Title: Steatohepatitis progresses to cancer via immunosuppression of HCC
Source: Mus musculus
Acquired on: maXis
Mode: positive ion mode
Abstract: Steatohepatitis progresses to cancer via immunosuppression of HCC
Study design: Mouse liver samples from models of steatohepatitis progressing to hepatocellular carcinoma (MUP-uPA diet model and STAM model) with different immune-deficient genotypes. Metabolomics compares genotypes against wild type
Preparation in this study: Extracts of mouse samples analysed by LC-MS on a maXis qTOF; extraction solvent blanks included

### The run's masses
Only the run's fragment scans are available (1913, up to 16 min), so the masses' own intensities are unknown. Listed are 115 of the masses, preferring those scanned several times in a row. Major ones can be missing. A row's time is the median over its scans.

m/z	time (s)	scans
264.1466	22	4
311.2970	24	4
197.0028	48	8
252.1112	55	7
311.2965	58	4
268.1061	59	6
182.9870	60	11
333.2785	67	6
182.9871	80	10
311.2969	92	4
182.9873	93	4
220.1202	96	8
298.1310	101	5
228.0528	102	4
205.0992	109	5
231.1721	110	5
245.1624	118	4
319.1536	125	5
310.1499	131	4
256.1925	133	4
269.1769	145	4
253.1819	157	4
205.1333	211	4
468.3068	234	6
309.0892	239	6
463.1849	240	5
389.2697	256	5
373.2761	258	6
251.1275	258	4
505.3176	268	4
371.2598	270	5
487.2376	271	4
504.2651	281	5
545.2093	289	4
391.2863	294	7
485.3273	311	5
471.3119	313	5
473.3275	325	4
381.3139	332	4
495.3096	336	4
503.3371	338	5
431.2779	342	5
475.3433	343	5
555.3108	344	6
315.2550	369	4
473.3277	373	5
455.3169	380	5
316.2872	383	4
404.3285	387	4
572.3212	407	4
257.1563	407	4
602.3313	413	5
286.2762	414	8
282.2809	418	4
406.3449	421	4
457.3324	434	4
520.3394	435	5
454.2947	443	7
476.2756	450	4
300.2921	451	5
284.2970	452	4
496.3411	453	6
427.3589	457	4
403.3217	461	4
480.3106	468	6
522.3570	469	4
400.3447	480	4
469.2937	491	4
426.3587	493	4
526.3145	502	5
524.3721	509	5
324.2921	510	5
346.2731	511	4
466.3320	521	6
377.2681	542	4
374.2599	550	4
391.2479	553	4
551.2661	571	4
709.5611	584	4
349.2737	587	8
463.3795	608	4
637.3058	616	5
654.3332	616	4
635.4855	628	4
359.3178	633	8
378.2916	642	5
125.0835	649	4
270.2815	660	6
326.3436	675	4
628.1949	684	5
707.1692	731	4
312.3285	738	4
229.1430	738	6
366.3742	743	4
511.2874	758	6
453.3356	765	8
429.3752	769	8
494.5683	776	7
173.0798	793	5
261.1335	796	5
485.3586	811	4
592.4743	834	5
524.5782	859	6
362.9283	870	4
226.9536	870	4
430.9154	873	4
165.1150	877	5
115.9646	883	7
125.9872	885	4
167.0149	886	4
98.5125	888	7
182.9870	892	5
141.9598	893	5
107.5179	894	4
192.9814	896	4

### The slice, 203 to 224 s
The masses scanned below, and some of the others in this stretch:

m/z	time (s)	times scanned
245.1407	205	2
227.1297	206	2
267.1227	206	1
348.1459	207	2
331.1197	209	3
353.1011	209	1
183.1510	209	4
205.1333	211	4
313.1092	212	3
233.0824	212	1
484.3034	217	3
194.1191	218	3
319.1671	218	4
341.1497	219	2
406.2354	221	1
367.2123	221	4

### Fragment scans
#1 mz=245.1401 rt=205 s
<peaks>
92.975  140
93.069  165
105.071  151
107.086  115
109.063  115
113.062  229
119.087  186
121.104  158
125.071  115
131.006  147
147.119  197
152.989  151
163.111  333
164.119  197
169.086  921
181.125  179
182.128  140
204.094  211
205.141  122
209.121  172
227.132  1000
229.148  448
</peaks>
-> Tentative composition C12H21O5+. This spectrum alone may not be enough to confirm it.

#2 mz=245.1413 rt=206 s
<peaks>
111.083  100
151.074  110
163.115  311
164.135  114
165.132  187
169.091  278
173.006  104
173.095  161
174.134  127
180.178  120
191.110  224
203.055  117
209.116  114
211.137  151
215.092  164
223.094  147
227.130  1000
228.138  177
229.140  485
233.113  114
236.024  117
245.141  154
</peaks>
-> Neutral losses: H2O to 227.130, 3 H2O to 191.110.

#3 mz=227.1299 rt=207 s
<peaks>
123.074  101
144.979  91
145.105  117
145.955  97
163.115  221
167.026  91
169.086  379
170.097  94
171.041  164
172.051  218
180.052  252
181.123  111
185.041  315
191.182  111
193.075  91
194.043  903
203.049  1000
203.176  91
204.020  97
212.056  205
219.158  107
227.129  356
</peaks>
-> Tentative composition C12H19O4+. A better scan would help confirm this. Some main peaks are unassigned, so the spectrum may be mixed.

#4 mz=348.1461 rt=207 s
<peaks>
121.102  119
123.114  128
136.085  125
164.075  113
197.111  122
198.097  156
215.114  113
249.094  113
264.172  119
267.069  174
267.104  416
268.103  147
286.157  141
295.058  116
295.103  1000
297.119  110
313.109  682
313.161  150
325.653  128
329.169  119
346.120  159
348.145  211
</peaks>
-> Assigned product ions: 313.109 C18H17O5+, 198.097 C6H16NO6+, 121.102 C9H13+. Tentative composition C18H22NO6+.

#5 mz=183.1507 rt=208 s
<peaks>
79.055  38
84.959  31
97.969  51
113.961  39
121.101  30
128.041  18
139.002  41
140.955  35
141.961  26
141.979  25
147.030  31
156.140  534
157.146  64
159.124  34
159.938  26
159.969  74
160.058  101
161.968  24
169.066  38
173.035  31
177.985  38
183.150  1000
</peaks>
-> The ion is C10H19N2O+. A better scan would help confirm this.

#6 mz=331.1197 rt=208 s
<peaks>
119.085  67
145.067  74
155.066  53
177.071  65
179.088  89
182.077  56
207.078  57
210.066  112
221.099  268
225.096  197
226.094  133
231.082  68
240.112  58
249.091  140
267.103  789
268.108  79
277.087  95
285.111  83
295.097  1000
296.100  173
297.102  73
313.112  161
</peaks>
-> Fragments: 295.097 C18H15O4+, 267.103 C17H15O3+. Tentative composition C18H19O6+.
Possible structures for C18H18O6 [M+H]+ (probability): CC(=Cc1cc(C=C(C)C(=O)O)cc(C=C(C)C(=O)O)c1)C(=O)O, p=0.09 | CC(=CC(=O)O)c1cc(C(C)=CC(=O)O)cc(C(C)=CC(=O)O)c1, p=0.07 | Cc1c(C=CC(=O)O)c(C)c(C=CC(=O)O)c(C)c1C=CC(=O)O, p=0.04 | O=C(O)CCc1ccc(O)c(-c2cc(CCC(=O)O)ccc2O)c1, p=0.03 | 4,5,6-tris(prop-2-enyl)benzene-1,2,3-tricarboxylic acid, C=CCc1c(CC=C)c(C(=O)O)c(C(=O)O)c(C(=O)O)c1CC=C, p=0.03 | other, p=0.74

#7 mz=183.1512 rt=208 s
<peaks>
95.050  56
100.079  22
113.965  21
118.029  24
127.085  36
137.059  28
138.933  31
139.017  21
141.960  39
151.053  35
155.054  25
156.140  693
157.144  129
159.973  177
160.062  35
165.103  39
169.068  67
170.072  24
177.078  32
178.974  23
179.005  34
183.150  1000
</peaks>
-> The ion is C10H19N2O+. A better scan would help confirm this. Some main peaks are unassigned, so the spectrum may be mixed.

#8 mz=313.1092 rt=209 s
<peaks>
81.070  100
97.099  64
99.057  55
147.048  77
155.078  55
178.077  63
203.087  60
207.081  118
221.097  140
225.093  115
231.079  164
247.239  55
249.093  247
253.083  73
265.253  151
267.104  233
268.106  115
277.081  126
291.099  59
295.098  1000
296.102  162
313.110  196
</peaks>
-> Peaks explained: 295.098 C18H15O4+, 249.093 C17H13O2+. Ion C18H17O5+, likely [M+H]+ of C18H16O5; structure open.

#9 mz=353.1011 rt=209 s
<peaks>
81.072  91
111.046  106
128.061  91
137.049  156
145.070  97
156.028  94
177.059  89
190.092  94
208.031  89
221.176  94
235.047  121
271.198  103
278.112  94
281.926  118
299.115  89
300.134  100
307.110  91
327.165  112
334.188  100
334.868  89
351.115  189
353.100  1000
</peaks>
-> Tentative composition C18H18NaO6+. Another ion of the same compound would help confirm this.

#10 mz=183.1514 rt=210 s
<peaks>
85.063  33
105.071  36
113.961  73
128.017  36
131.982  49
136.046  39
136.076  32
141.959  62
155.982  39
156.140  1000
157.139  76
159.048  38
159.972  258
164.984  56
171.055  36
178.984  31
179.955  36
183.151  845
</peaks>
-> Neutral losses: HCN to 156.140. Low-mass fragments fit 156.140 C9H18NO+.

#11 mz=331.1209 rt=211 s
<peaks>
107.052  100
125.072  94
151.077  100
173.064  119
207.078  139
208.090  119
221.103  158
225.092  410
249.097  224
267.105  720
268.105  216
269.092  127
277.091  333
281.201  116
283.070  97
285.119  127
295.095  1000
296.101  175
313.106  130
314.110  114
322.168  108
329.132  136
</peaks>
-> Tentative composition C18H19O6+. A better scan would help confirm this.

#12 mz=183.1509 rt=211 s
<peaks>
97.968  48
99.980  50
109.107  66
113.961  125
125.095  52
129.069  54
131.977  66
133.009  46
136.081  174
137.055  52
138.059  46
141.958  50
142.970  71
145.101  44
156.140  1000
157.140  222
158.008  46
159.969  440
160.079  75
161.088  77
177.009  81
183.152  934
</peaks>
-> Neutral losses: HCN to 156.140. Low-mass fragments fit 156.140 C9H18NO+.

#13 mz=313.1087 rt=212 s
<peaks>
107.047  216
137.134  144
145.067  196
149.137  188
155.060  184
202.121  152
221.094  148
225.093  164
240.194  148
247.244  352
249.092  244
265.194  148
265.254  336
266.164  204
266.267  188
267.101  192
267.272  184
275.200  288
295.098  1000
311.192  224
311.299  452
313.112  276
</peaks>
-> Fragment formulas: 295.098 C18H15O4+, 267.101 C17H15O3+, 249.092 C17H13O2+, 225.093 C15H13O2+, 221.094 C16H13O+. Tentative composition C18H17O5+. Some main peaks are unassigned, so the spectrum may be mixed.

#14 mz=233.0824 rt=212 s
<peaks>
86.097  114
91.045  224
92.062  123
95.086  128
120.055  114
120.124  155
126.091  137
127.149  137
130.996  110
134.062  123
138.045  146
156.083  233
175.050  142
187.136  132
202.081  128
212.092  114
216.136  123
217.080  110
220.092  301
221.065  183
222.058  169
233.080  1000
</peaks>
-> Neutral losses: C2H8NO4P to 92.062. Low-mass fragments fit 86.097 C5H12N+. Possible markers: 86.097 (leucine or isoleucine immonium).

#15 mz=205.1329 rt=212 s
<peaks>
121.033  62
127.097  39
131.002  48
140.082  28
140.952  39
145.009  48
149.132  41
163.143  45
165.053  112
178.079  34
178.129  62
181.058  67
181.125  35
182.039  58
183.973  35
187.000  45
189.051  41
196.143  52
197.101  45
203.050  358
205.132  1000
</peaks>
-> Tentative composition C10H18N2NaO+. A better scan would help confirm this.

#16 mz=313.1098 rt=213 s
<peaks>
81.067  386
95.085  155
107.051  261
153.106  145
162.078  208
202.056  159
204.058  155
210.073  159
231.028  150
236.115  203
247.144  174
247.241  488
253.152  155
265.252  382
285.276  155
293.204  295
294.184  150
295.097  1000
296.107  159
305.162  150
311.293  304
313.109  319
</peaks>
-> Neutral losses: H2O to 295.097.

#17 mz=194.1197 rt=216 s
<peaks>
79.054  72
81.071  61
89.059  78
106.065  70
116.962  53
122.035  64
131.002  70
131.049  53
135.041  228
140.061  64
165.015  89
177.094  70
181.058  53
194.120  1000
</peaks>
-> Tentative composition C11H16NO2+. A better scan would help confirm this.

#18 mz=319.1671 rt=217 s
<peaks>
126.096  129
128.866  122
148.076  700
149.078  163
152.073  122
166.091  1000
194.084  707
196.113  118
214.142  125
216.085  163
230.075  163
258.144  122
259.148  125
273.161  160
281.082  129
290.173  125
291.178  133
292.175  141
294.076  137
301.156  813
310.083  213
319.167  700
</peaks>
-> Fragments: 301.156 C17H21N2O3+, 148.076 C9H10NO+. Tentative composition C17H23N2O4+. Some main peaks are unassigned, so the spectrum may be mixed.

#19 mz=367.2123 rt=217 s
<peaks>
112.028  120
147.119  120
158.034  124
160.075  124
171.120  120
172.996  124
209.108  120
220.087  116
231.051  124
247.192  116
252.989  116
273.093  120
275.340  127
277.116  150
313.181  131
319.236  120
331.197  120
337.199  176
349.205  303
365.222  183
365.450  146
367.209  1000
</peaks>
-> Tentative composition C20H31O6+. A better scan would help confirm this. Some main peaks are unassigned, so the spectrum may be mixed.

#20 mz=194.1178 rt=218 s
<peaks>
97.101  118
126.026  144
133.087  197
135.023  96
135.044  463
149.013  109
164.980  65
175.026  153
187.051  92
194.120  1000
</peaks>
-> Neutral losses: C3H9N to 135.044. Low-mass fragments fit 97.101 C7H13+.

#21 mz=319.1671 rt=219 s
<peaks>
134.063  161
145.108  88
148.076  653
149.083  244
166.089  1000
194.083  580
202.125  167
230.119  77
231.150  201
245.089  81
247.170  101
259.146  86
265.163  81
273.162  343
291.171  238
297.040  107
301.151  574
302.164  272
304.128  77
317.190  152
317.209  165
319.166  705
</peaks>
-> Assigned product ions: 194.083 C10H12NO3+, 148.076 C9H10NO+. Ion C17H23N2O4+, likely [M+H]+ of C17H22N2O4; structure open.

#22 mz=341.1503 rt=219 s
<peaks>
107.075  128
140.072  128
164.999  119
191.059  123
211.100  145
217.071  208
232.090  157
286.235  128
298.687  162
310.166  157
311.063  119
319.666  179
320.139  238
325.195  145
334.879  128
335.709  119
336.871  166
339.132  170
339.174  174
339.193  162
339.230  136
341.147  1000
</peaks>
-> Appears at about the same time as scan 21, and together they fit one molecule, C17H22N2O4, as [M+H]+ there and [M+Na]+ here. So this ion is probably C17H22N2NaO4+.

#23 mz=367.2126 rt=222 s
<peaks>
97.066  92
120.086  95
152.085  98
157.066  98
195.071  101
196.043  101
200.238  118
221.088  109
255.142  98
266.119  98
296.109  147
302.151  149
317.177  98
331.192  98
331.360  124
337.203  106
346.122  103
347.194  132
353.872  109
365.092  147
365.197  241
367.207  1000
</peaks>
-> Tentative composition C20H31O6+. A better scan would help confirm this.

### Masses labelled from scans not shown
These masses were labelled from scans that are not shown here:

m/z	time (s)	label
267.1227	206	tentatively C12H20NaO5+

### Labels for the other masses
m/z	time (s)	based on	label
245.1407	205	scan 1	tentatively C12H21O5+
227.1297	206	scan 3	tentatively C12H19O4+ (the spectrum may be mixed)
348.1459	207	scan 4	tentatively C18H22NO6+
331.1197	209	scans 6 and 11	tentatively C18H19O6+
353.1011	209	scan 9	tentatively C18H18NaO6+
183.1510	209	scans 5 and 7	probably C10H19N2O+
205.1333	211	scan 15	tentatively C10H18N2NaO+
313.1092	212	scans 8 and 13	probably C18H16O5 [M+H]+
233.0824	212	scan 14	not assigned
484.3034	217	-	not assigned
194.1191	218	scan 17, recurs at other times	tentatively C11H16NO2+ (perhaps background, or a peak's tail)
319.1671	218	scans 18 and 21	probably C17H22N2O4 [M+H]+
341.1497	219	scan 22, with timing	probably [M+Na]+ of the molecule that gives 319.1671 (C17H22N2O4)
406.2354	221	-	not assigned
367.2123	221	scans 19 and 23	tentatively C20H31O6+ (the spectrum may be mixed)

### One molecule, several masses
- At 218 s, 2 masses probably come from one molecule, C17H22N2O4: 319.1671 [M+H]+ and 341.1497 [M+Na]+.